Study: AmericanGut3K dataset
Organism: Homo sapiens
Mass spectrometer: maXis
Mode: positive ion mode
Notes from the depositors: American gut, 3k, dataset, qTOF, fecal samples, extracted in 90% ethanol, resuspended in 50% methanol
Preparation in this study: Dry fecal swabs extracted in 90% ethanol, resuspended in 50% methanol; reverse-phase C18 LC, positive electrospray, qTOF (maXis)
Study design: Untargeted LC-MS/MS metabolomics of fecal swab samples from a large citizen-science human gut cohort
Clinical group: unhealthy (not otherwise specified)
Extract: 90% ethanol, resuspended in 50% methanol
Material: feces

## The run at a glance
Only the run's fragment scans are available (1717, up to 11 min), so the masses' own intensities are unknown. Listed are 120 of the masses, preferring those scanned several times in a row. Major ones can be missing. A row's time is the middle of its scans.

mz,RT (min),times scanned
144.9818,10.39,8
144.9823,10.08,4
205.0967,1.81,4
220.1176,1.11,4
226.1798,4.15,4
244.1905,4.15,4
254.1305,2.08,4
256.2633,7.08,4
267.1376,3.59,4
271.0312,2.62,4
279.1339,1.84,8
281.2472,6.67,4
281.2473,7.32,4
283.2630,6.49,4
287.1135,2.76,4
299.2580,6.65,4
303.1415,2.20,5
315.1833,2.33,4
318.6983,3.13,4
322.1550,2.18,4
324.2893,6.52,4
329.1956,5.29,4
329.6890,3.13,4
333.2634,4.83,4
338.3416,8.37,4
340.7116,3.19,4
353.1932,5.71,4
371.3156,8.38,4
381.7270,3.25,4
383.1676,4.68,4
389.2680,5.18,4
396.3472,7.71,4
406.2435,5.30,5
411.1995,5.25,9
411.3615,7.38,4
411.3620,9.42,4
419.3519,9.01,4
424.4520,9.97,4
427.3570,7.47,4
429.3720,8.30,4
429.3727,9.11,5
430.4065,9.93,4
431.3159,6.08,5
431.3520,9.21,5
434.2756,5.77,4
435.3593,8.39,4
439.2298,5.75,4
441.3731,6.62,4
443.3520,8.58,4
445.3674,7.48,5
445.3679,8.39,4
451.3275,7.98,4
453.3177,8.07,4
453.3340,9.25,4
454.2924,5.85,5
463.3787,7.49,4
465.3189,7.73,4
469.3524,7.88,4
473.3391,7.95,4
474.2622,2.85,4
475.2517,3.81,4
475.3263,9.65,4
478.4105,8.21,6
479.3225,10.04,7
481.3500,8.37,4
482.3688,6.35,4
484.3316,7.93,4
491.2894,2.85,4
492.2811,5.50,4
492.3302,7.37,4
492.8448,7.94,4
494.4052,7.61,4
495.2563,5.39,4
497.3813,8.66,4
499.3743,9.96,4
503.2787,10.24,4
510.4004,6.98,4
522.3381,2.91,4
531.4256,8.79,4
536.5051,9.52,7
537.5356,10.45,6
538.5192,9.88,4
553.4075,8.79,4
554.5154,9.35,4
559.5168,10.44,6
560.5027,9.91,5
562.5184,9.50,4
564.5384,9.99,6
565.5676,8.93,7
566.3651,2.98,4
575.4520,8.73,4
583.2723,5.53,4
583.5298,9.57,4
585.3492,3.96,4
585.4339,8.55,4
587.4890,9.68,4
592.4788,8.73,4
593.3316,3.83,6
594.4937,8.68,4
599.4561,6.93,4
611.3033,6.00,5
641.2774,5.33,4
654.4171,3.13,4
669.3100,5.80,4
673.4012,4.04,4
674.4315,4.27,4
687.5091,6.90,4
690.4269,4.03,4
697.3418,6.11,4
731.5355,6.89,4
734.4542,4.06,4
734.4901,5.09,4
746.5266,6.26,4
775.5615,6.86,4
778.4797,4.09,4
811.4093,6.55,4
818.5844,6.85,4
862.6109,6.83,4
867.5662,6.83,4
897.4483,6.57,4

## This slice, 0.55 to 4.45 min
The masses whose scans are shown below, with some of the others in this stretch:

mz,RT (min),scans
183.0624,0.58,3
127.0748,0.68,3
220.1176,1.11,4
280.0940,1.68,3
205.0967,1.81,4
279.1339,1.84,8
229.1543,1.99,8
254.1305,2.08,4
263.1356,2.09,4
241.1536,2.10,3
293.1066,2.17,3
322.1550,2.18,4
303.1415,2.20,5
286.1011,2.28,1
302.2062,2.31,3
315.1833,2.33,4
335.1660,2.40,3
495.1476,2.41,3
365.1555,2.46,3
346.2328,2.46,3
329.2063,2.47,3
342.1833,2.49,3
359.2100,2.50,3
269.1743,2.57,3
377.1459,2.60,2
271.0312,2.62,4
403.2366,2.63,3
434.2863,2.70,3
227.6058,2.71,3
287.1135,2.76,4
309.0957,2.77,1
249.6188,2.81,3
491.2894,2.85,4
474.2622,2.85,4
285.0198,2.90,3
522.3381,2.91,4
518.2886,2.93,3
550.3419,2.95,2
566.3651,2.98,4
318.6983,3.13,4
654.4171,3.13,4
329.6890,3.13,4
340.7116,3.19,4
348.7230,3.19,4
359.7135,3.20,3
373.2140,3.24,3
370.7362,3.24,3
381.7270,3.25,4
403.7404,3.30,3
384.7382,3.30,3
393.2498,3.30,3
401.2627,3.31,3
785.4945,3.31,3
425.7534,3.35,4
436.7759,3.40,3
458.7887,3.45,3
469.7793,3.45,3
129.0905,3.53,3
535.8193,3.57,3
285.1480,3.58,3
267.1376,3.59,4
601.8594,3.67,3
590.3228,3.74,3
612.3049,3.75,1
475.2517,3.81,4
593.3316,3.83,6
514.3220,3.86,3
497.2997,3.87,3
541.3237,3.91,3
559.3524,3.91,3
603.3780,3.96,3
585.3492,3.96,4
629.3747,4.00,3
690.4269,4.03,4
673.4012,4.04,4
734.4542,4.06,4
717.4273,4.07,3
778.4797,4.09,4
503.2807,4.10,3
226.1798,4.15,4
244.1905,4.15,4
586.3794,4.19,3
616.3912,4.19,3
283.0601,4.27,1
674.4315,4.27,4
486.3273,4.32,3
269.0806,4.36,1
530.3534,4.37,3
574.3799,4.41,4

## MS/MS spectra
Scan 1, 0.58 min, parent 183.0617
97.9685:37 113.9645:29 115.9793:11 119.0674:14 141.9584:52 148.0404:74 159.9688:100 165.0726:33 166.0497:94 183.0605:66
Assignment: Likely inorganic or metal-containing ion. A better scan would help confirm this.

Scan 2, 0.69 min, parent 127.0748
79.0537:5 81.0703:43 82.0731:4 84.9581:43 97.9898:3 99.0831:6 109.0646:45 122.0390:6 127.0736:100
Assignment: Likely formula C7H10O2 ([M+H]+, ion C7H11O2+).
Assigned peaks: 79.0537 = C6H7+; 81.0703 = C6H9+; 109.0646 = C7H9O+; 127.0736 = C7H11O2+ (precursor)
Chance of each structure for C7H10O2 [M+H]+: CC1CC(C)C(=O)C1=O (30%); 1-Cyclohexene-1-carboxylic acid, O=C(O)C1=CCCCC1 (11%); 3,4-Dimethyl-1,2-cyclopentanedione, CC1CC(=O)C(=O)C1C (5%); 3-Methyl-1,2-cyclohexanedione, CC1CCCC(=O)C1=O (5%); 3,3-dimethylcyclopentane-1,2-dione, CC1(C)CCC(=O)C1=O (3%); other (46%)

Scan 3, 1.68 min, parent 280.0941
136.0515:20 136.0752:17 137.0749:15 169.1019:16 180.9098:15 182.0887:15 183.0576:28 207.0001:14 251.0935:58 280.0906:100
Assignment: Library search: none. No confident formula.

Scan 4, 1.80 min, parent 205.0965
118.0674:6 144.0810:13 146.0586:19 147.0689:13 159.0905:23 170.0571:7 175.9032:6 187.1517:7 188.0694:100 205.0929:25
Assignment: C11H12N2O2, seen as [M+H]+. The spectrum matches Tryptophan, NC(Cc1c[nH]c2ccccc12)C(=O)O (MSI level 2). Could also be O=C(O)CNCc1c[nH]c2ccccc12.
Assigned peaks: 144.0810 = C10H10N+; 146.0586 = C9H8NO+; 159.0905 = C10H11N2+; 188.0694 = C11H10NO2+

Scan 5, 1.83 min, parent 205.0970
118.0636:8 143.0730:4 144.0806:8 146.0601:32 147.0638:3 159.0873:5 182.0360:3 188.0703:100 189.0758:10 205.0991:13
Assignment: Ion formula C11H13N2O2+; adduct and structure open.
Assigned peaks: 118.0636 = C8H8N+; 144.0806 = C10H10N+; 146.0601 = C9H8NO+; 188.0703 = C11H10NO2+

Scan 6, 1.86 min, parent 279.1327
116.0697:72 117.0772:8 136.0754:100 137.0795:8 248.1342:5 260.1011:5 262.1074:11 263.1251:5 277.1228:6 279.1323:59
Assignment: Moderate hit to tyrosyl-proline, C1CC(C(=O)O)N(C(=O)C(N)Cc2ccc(O)cc2)C1; C14H18N2O4 as [M+H]+. The formula is firmer than the structure.
Assigned peaks: 116.0697 = C5H10NO2+; 136.0754 = C8H10NO+; 262.1074 = C14H16NO4+; 279.1323 = C14H19N2O4+ (precursor)

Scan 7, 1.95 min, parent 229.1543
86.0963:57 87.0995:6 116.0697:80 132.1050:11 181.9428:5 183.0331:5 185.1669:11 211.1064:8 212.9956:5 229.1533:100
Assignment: Likely formula C11H20N2O3 ([M+H]+, ion C11H21N2O3+).
Assigned peaks: 86.0963 = C5H12N+; 116.0697 = C5H10NO2+; 229.1533 = C11H21N2O3+ (precursor)
Chance of each structure for C11H20N2O3 [M+H]+: H-Ile-Pro-OH, CCC(C)C(N)C(=O)N1CCCC1C(=O)O (15%); Leucylproline, CC(C)CC(N)C(=O)N1CCCC1C(=O)O (11%); other (74%)

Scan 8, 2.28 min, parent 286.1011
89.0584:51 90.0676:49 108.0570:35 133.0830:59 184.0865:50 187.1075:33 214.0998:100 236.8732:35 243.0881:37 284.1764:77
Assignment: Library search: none. No confident formula. By mass alone: 89.0584 C4H9O2+.

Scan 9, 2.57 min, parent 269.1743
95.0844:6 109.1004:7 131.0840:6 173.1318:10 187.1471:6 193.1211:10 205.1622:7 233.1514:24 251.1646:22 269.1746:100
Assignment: Level 3: related to the [M+H]+ ion of 14-Hydroxy-Parthenolide, C=C1C(=O)OC2C1CCC(CO)=CCCC1(C)OC21, with +H4 (+4.0313 Da). So [M+H]+ of C15H24O4. Treat the relationship as a lead only.
Assigned peaks: 95.0844 = C7H11+; 109.1004 = C8H13+; 131.0840 = C10H11+; 173.1318 = C13H17+; 187.1471 = C14H19+; 193.1211 = C12H17O2+; 233.1514 = C15H21O2+; 251.1646 = C15H23O3+; 269.1746 = C15H25O4+ (precursor)

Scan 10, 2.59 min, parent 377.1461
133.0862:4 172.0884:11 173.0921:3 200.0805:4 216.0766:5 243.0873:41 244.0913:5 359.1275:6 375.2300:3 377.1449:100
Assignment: C17H20N4O6, [M+H]+: Riboflavin or an isomer (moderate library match). Cc1cc2nc3c(=O)[nH]c(=O)nc-3n(CC(O)C(O)C(O)CO)c2cc1C.
Assigned peaks: 172.0884 = C12H12O+•; 200.0805 = C11H10N3O+; 243.0873 = C12H11N4O2+; 377.1449 = C17H21N4O6+ (precursor)

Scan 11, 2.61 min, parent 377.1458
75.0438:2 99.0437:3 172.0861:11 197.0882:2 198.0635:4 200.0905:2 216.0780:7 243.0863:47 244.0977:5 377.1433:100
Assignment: Tentative: Riboflavin (C17H20N4O6, [M+H]+), Cc1cc2nc3c(=O)[nH]c(=O)nc-3n(CC(O)C(O)C(O)CO)c2cc1C, or a close isomer.
Assigned peaks: 75.0438 = C3H7O2+; 99.0437 = C5H7O2+; 172.0861 = C10H10N3+; 216.0780 = C13H12O3+•; 377.1433 = C17H21N4O6+ (precursor)

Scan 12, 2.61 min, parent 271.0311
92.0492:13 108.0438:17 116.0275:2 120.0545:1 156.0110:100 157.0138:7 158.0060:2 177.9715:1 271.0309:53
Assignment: Level 2: sulfamethizole | C9H10N4O2S2 | [M+H]+ | Cc1nnc(NS(=O)(=O)c2ccc(N)cc2)s1.
Assigned peaks: 92.0492 = C6H6N+ from *c1ccc(N)cc1; 108.0438 = C6H6NO+; 116.0275 = C3H6N3S+; 156.0110 = C6H6NO2S+ from *S(=O)(=O)c1ccc(N)cc1; 271.0309 = C9H11N4O2S2+ (precursor)

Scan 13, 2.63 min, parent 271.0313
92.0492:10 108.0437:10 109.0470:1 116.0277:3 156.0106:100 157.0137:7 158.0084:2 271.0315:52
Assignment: sulfamethizole, C9H10N4O2S2, [M+H]+, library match (level 2). SMILES Cc1nnc(NS(=O)(=O)c2ccc(N)cc2)s1 Regioisomers cannot be ruled out by MS2.
Assigned peaks: 92.0492 = C6H6N+ from *c1ccc(N)cc1; 108.0437 = C6H6NO+; 116.0277 = C3H6N3S+; 156.0106 = C6H6NO2S+ from *S(=O)(=O)c1ccc(N)cc1; 158.0084 = C6H8NS2+; 271.0315 = C9H11N4O2S2+ (precursor)

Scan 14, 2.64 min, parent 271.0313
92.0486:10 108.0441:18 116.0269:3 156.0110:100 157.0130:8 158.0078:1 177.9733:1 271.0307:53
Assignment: [M+H]+, C9H10N4O2S2, S(=O)(=O)(Nc1nnc(C)s1)c1ccc(N)cc1, sulfamethizole [level 2].
Assigned peaks: 92.0486 = C6H6N+ from *c1ccc(N)cc1; 108.0441 = C6H6NO+; 116.0269 = C3H6N3S+; 156.0110 = C6H6NO2S+ from *S(=O)(=O)c1ccc(N)cc1; 158.0078 = C6H8NS2+; 271.0307 = C9H11N4O2S2+ (precursor)

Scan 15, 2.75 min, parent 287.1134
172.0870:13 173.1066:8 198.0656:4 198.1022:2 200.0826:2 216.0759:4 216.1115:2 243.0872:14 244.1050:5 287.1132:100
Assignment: [M+H]+ of C14H14N4O3, probably 10-(2-hydroxyethyl)-7,8-dimethylbenzo[g]pteridine-2,4-dione, Cc1cc2nc3c(=O)[nH]c(=O)nc-3n(CCO)c2cc1C. Class: Pteridines and derivatives.
Assigned peaks: 172.0870 = C10H10N3+; 173.1066 = C11H13N2+; 198.0656 = C11H8N3O+; 198.1022 = C12H12N3+; 216.0759 = C11H10N3O2+; 216.1115 = C12H14N3O+; 243.0872 = C12H11N4O2+; 287.1132 = C14H15N4O3+ (precursor)
Chance of each structure for C14H14N4O3 [M+H]+: 10-(2-hydroxyethyl)-7,8-dimethylbenzo[g]pteridine-2,4-dione, Cc1cc2nc3c(=O)[nH]c(=O)nc-3n(CCO)c2cc1C (77%); other (23%)

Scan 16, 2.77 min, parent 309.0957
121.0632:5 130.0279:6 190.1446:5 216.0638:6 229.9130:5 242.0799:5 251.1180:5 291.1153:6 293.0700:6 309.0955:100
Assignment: Comes out with scan 15, and the two masses fit one molecule, C14H14N4O3, as [M+H]+ there and [M+Na]+ here. So this ion is probably C14H14N4NaO3+.

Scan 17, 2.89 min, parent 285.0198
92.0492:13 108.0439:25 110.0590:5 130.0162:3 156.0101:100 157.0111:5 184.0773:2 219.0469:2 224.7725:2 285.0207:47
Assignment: Sulfachloropyridazine, C10H9ClN4O2S, [M+H]+, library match (level 2). SMILES Nc1ccc(S(=O)(=O)Nc2ccc(Cl)nn2)cc1 Could also be Sulfaclozine (Nc1ccc(S(=O)(=O)Nc2cncc(Cl)n2)cc1).
Assigned peaks: 92.0492 = C6H6N+; 108.0439 = C6H6NO+; 110.0590 = C6H8NO+; 130.0162 = C4H5ClN3+; 156.0101 = C6H6NO2S+; 285.0207 = C10H10ClN4O2S+ (precursor)

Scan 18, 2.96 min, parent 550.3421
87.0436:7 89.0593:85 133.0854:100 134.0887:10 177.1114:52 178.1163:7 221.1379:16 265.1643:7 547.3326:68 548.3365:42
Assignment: Likely formula C23H48O13 ([M+NH4]+, ion C23H52NO13+).
Assigned peaks: 87.0436 = C4H7O2+; 89.0593 = C4H9O2+; 133.0854 = C6H13O3+; 177.1114 = C8H17O4+; 221.1379 = C10H21O5+; 265.1643 = C12H25O6+
Chance of each structure for C23H48O13 [M+NH4]+: OCCOCCOCCOCCOCCOCCOCCOCCOCCOCCOCCOCO (in silico) (6%); OCCOCCOCCOCCOCCOCCOCCOCCOCCOCCOCC(O)CO (in silico) (5%); other (89%)

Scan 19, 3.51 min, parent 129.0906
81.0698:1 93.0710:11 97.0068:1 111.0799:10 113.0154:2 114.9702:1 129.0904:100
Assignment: Ion formula C7H13O2+; adduct and structure open. A better scan would help confirm this.

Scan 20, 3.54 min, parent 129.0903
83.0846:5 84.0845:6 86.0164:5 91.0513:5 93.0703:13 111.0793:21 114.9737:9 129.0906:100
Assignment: Ion formula C7H13O2+; adduct and structure open.
Assigned peaks: 83.0846 = C6H11+; 93.0703 = C7H9+; 111.0793 = C7H11O+; 129.0906 = C7H13O2+ (precursor)

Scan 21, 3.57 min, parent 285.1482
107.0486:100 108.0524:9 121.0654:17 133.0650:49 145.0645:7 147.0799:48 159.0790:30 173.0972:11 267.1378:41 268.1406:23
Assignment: Ion formula C18H21O3+; adduct and structure open.
Assigned peaks: 107.0486 = C7H7O+; 133.0650 = C9H9O+; 145.0645 = C10H9O+; 147.0799 = C10H11O+; 159.0790 = C11H11O+; 267.1378 = C18H19O2+

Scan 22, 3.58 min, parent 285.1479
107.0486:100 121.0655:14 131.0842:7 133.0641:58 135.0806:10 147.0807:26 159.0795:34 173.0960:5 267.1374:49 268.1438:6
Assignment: Neutral formula C18H22O4 ([M+H-H2O]+); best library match Enterodiol, SMILES OCC(Cc1cccc(O)c1)C(CO)Cc1cccc(O)c1.
Assigned peaks: 107.0486 = C7H7O+ from *Cc1cccc(O)c1; 131.0842 = C10H11+; 133.0641 = C9H9O+; 135.0806 = C9H11O+; 147.0807 = C10H11O+; 159.0795 = C11H11O+; 173.0960 = C12H13O+; 267.1374 = C18H19O2+

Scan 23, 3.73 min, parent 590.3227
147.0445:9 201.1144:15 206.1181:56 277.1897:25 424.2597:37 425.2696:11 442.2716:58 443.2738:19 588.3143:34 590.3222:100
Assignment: Likely formula C34H43N3O6 ([M+H]+, ion C34H44N3O6+).
Assigned peaks: 201.1144 = C13H15NO+•; 277.1897 = C16H25N2O2+; 442.2716 = C30H36NO2+; 590.3222 = C34H44N3O6+ (precursor)
Chance of each structure for C34H43N3O6 [M+H]+: O=C(CCc1ccc(O)cc1)NCCCCN(CCCNC(=O)CCc1ccc(O)cc1)C(=O)CCc1ccc(O)cc1 (in silico) (20%); other (80%)

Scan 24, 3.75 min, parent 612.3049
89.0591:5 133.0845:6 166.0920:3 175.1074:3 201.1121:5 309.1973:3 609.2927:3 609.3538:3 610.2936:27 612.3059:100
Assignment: Comes out with scan 23, and the two masses fit one molecule, C34H43N3O6, as [M+H]+ there and [M+Na]+ here. So this ion is probably C34H43N3NaO6+.

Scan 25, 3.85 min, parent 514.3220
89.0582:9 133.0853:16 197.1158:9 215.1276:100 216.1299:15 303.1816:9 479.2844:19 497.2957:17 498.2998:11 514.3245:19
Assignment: Likely formula C23H44O11 ([M+NH4]+, ion C23H48NO11+).
Assigned peaks: 133.0853 = C6H13O3+; 197.1158 = C11H17O3+; 215.1276 = C11H19O4+; 479.2844 = C23H43O10+; 497.2957 = C23H45O11+; 514.3245 = C23H48NO11+ (precursor)
Chance of each structure for C23H44O11 [M+NH4]+: O=C(O)CCCCCCCC(=O)OCCOCCOCCOCCOCCOCCOCCO (in silico) (20%); other (80%)

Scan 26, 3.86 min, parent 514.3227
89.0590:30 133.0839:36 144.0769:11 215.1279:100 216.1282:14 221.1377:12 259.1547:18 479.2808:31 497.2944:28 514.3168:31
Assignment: Likely formula C23H44O11 ([M+NH4]+, ion C23H48NO11+).
Assigned peaks: 89.0590 = C4H9O2+; 215.1279 = C11H19O4+; 221.1377 = C10H21O5+; 259.1547 = C16H21NO2+•; 479.2808 = C23H43O10+; 497.2944 = C23H45O11+; 514.3168 = C23H48NO11+ (precursor)
Chance of each structure for C23H44O11 [M+NH4]+: O=C(O)CCCCCCCC(=O)OCCOCCOCCOCCOCCOCCOCCO (in silico) (20%); other (80%)

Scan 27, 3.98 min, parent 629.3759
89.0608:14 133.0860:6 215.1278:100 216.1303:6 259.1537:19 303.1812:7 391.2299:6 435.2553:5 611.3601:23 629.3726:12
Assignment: Likely formula C29H56O14 ([M+H]+, ion C29H57O14+).
Assigned peaks: 133.0860 = C6H13O3+; 215.1278 = C11H19O4+; 259.1537 = C13H23O5+; 391.2299 = C19H35O8+; 435.2553 = C21H39O9+; 611.3601 = C29H55O13+; 629.3726 = C29H57O14+ (precursor)
Chance of each structure for C29H56O14 [M+H]+: O=C(O)CCCCCCCC(=O)OCCOCCOCCOCCOCCOCCOCCOCCOCCOCCO (in silico) (20%); other (80%)

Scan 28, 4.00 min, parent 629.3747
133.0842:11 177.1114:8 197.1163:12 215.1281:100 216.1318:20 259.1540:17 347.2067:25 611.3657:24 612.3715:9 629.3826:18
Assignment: Likely formula C29H56O14 ([M+H]+, ion C29H57O14+).
Assigned peaks: 177.1114 = C8H17O4+; 197.1163 = C11H17O3+; 215.1281 = C11H19O4+; 259.1540 = C13H23O5+; 347.2067 = C17H31O7+
Chance of each structure for C29H56O14 [M+H]+: O=C(O)CCCCCCCC(=O)OCCOCCOCCOCCOCCOCCOCCOCCOCCOCCO (in silico) (20%); other (80%)

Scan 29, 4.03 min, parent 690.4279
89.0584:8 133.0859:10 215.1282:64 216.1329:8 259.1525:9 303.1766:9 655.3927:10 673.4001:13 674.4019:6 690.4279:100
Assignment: Likely formula C31H60O15 ([M+NH4]+, ion C31H64NO15+).
Assigned peaks: 89.0584 = C4H9O2+; 133.0859 = C6H13O3+; 215.1282 = C11H19O4+; 259.1525 = C13H23O5+; 673.4001 = C31H61O15+; 690.4279 = C31H64NO15+ (precursor)
Chance of each structure for C31H60O15 [M+NH4]+: O=C(O)CCCCCCCC(=O)OCCOCCOCCOCCOCCOCCOCCOCCOCCOCCOCCO (in silico) (19%); other (81%)

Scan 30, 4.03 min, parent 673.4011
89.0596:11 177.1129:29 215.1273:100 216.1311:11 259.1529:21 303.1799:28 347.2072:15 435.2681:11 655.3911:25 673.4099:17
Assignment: Elutes with scan 29, and together they fit one molecule, C31H60O15, as [M+NH4]+ there and [M+H]+ here. The ion is then C31H61O15+.
Assigned peaks: 89.0596 = C4H9O2+; 215.1273 = C11H19O4+; 259.1529 = C13H23O5+; 303.1799 = C15H27O6+; 655.3911 = C31H59O14+
Chance of each structure for C31H60O15 [M+H]+: O=C(O)CCCCCCCC(=O)OCCOCCOCCOCCOCCOCCOCCOCCOCCOCCOCCO (in silico) (22%); other (78%)

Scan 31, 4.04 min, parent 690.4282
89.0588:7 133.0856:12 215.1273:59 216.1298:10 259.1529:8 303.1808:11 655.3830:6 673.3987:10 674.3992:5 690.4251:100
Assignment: Likely formula C31H60O15 ([M+NH4]+, ion C31H64NO15+).
Assigned peaks: 89.0588 = C4H9O2+; 133.0856 = C6H13O3+; 215.1273 = C11H19O4+; 259.1529 = C13H23O5+; 303.1808 = C15H27O6+; 655.3830 = C31H59O14+; 673.3987 = C31H61O15+; 690.4251 = C31H64NO15+ (precursor)
Chance of each structure for C31H60O15 [M+NH4]+: O=C(O)CCCCCCCC(=O)OCCOCCOCCOCCOCCOCCOCCOCCOCCOCCOCCO (in silico) (19%); other (81%)

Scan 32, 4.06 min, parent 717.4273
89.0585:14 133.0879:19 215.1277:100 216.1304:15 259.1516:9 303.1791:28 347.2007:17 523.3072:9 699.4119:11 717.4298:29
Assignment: Likely formula C33H64O16 ([M+H]+, ion C33H65O16+).
Assigned peaks: 89.0585 = C4H9O2+; 215.1277 = C11H19O4+; 259.1516 = C13H23O5+; 303.1791 = C15H27O6+; 347.2007 = C24H27O2+; 523.3072 = C25H47O11+; 699.4119 = C33H63O15+; 717.4298 = C33H65O16+ (precursor)
Chance of each structure for C33H64O16 [M+H]+: O=C(O)CCCCCCCC(=O)OCCOCCOCCOCCOCCOCCOCCOCCOCCOCCOCCOCCO (in silico) (21%); other (79%)

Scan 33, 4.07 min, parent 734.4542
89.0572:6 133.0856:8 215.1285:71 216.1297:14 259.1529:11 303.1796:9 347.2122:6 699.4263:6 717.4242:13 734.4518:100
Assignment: Elutes with scan 32, and together they fit one molecule, C33H64O16, as [M+H]+ there and [M+NH4]+ here. The ion is then C33H68NO16+.
Assigned peaks: 133.0856 = C6H13O3+; 215.1285 = C14H17NO+•; 259.1529 = C13H23O5+; 303.1796 = C15H27O6+; 717.4242 = C33H65O16+; 734.4518 = C33H68NO16+ (precursor)

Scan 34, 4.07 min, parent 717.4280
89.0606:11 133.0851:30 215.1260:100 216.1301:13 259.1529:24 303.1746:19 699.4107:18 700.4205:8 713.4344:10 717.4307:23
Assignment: Likely formula C33H64O16 ([M+H]+, ion C33H65O16+).
Assigned peaks: 133.0851 = C6H13O3+; 215.1260 = C11H19O4+; 259.1529 = C13H23O5+; 303.1746 = C22H23O+; 699.4107 = C33H63O15+; 717.4307 = C33H65O16+ (precursor)
Chance of each structure for C33H64O16 [M+H]+: O=C(O)CCCCCCCC(=O)OCCOCCOCCOCCOCCOCCOCCOCCOCCOCCOCCOCCO (in silico) (21%); other (79%)

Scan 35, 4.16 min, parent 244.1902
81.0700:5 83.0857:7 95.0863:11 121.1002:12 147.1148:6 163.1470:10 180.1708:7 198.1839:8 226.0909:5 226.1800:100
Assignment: Tentative: N-Undecanoylglycine (C13H25NO3, [M+H]+), CCCCCCCCCCC(=O)NCC(=O)O, or a close isomer. Chain isomers are possible.
Assigned peaks: 81.0700 = C6H9+; 83.0857 = C6H11+; 121.1002 = C9H13+; 163.1470 = C12H19+; 198.1839 = C12H24NO+; 226.1800 = C13H24NO2+

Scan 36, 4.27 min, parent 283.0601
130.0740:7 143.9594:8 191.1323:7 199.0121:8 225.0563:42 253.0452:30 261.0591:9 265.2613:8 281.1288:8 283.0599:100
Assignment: Ion formula C16H11O5+; adduct and structure open.

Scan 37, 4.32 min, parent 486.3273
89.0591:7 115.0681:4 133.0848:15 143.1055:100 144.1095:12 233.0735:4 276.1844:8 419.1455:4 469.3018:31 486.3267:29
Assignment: Likely formula C22H44O10 ([M+NH4]+, ion C22H48NO10+).
Assigned peaks: 89.0591 = C4H9O2+; 133.0848 = C6H13O3+; 143.1055 = C8H15O2+; 469.3018 = C22H45O10+; 486.3267 = C22H48NO10+ (precursor)
Chance of each structure for C22H44O10 [M+NH4]+: CCCCCC(=O)OCCOCCOCCOCCOCCOCCOCCOCCO (45%); other (55%)

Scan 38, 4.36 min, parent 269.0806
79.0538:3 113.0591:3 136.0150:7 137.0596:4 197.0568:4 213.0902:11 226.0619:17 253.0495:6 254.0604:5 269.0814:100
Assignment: Tentatively Formononetin, COc1ccc(-c2coc3cc(O)ccc3c2=O)cc1 (C16H12O4, [M+H]+).
Assigned peaks: 79.0538 = C6H7+; 136.0150 = C7H4O3+•; 137.0596 = C8H9O2+; 213.0902 = C14H13O2+; 226.0619 = C14H10O3+•; 253.0495 = C15H9O4+; 269.0814 = C16H13O4+ (precursor)
Chance of each structure for C16H12O4 [M+H]+: Formononetin, COc1ccc(-c2coc3cc(O)ccc3c2=O)cc1 (51%); isoformononetin, COc1ccc2c(=O)c(-c3ccc(O)cc3)coc2c1 (28%); 6-hydroxy-3-(4-methoxyphenyl)chromen-4-one, COc1ccc(-c2coc3ccc(O)cc3c2=O)cc1 (4%); other (17%)

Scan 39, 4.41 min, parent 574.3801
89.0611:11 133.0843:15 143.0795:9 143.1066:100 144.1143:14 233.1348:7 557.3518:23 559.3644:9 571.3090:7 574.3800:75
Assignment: Ion formula C26H56NO12+; adduct and structure open.
Assigned peaks: 143.1066 = C8H15O2+; 557.3518 = C26H53O12+; 574.3800 = C26H56NO12+ (precursor)

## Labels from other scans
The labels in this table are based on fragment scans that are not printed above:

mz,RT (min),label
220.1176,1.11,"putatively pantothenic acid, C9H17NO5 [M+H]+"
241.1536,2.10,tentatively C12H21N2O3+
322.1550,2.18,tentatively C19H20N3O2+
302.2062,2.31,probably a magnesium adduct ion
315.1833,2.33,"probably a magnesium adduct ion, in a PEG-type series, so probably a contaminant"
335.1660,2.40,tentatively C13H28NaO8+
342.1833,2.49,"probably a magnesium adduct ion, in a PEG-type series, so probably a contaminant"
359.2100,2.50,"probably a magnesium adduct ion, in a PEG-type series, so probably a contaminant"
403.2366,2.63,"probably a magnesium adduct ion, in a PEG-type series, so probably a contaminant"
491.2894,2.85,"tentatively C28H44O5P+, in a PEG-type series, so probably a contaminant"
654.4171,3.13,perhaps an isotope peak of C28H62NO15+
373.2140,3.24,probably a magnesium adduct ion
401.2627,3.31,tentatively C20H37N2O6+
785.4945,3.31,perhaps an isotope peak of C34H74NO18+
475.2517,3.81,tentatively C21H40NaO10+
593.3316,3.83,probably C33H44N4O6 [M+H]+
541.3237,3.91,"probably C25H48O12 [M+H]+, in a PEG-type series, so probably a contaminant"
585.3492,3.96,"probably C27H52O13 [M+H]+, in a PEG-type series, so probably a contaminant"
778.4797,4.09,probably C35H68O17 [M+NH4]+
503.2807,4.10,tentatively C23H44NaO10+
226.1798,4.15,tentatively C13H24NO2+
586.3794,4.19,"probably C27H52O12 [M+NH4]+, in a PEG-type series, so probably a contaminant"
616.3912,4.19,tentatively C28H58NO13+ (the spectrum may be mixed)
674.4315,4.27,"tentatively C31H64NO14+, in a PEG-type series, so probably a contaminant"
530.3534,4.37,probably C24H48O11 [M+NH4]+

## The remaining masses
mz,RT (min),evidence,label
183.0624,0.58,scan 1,probably an inorganic or metal-containing ion
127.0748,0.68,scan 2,probably C7H10O2 [M+H]+
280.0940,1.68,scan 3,not assigned
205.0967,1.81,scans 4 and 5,"putatively Tryptophan or an isomer, C11H12N2O2 [M+H]+"
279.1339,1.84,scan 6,"tentatively tyrosyl-proline or an isomer, C14H18N2O4 [M+H]+"
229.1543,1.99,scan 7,probably C11H20N2O3 [M+H]+
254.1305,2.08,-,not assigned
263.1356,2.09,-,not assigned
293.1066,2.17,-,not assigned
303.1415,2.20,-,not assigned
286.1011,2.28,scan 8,not assigned
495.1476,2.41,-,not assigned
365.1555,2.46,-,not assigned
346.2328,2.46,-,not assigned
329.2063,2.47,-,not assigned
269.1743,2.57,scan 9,probably C15H24O4 [M+H]+
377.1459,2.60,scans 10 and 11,"tentatively Riboflavin or an isomer, C17H20N4O6 [M+H]+"
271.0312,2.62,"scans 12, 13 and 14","putatively sulfamethizole, C9H10N4O2S2 [M+H]+, often an added standard"
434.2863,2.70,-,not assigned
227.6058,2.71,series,"probably an ethoxylated polymer, in a series with steps of C2H4O"
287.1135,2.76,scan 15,"likely 10-(2-hydroxyethyl)-7,8-dimethylbenzo[g]pteridine-2,4-dione, C14H14N4O3 [M+H]+"
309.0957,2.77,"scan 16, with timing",probably [M+Na]+ of the molecule that gives 287.1135 (C14H14N4O3)
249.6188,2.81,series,"probably an ethoxylated polymer, in a series with steps of C2H4O"
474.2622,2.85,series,"probably an ethoxylated polymer, in a series with steps of C2H4O"
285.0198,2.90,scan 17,"putatively Sulfachloropyridazine or an isomer, C10H9ClN4O2S [M+H]+, often an added standard"
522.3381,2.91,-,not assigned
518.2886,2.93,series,"probably an ethoxylated polymer, in a series with steps of C2H4O"
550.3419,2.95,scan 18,probably C23H48O13 [M+NH4]+
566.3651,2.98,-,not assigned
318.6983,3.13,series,"probably an ethoxylated polymer, in a series with steps of C2H4O"
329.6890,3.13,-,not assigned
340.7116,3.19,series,"probably an ethoxylated polymer, in a series with steps of C2H4O"
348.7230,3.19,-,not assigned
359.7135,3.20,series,"probably an ethoxylated polymer, in a series with steps of C2H4O"
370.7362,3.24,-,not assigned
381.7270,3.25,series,"probably an ethoxylated polymer, in a series with steps of C2H4O"
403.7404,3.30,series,"probably an ethoxylated polymer, in a series with steps of C2H4O"
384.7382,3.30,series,"probably an ethoxylated polymer, in a series with steps of C2H4O"
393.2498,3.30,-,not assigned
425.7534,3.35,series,"probably an ethoxylated polymer, in a series with steps of C2H4O"
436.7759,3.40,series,"probably an ethoxylated polymer, in a series with steps of C2H4O"
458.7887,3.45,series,"probably an ethoxylated polymer, in a series with steps of C2H4O"
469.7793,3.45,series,"probably an ethoxylated polymer, in a series with steps of C2H4O"
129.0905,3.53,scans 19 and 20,probably C7H13O2+
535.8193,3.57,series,"probably an ethoxylated polymer, in a series with steps of C2H4O"
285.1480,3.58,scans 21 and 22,"putatively Enterodiol, C18H22O4 [M+H-H2O]+"
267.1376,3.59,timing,probably [M+H-2H2O]+ of the molecule that gives 285.1480 (putatively Enterodiol)
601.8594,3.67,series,"probably an ethoxylated polymer, in a series with steps of C2H4O"
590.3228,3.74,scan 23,probably C34H43N3O6 [M+H]+
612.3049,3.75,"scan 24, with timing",probably [M+Na]+ of the molecule that gives 590.3228 (C34H43N3O6)
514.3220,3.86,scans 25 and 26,probably C23H44O11 [M+NH4]+
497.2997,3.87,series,"probably an ethoxylated polymer, in a series with steps of C2H4O"
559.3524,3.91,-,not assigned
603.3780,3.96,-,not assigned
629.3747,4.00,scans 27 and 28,"probably C29H56O14 [M+H]+, in a PEG-type series, so probably a contaminant"
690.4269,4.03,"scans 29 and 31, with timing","probably [M+NH4]+ of the molecule that gives 673.4012 (C31H60O15), in a PEG-type series, so probably a contaminant"
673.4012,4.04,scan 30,"probably C31H60O15 [M+H]+, in a PEG-type series, so probably a contaminant"
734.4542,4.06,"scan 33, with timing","probably [M+NH4]+ of the molecule that gives 717.4273 (C33H64O16), in a PEG-type series, so probably a contaminant"
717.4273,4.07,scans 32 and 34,"probably C33H64O16 [M+H]+, in a PEG-type series, so probably a contaminant"
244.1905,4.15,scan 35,"tentatively N-Undecanoylglycine or an isomer, C13H25NO3 [M+H]+"
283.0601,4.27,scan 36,probably C16H11O5+
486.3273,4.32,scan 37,probably C22H44O10 [M+NH4]+
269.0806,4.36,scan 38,"tentatively Formononetin, C16H12O4 [M+H]+"
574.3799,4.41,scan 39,C26H56NO12+

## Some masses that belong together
- At 2.76 min, 2 masses probably come from one molecule, likely 10-(2-hydroxyethyl)-7,8-dimethylbenzo[g]pteridine-2,4-dione (C14H14N4O3): 287.1135 [M+H]+ and 309.0957 [M+Na]+.
- At 3.58 min, 2 masses probably come from one molecule, putatively Enterodiol (C18H22O4): 285.1480 [M+H-H2O]+ and 267.1376 [M+H-2H2O]+.
- At 3.74 min, 2 masses probably come from one molecule, C34H43N3O6: 590.3228 [M+H]+ and 612.3049 [M+Na]+.
- At 4.04 min, 2 masses probably come from one molecule, C31H60O15, in a PEG-type series, so probably a contaminant: 673.4012 [M+H]+ and 690.4269 [M+NH4]+.
- At 4.07 min, 2 masses probably come from one molecule, C33H64O16, in a PEG-type series, so probably a contaminant: 717.4273 [M+H]+ and 734.4542 [M+NH4]+.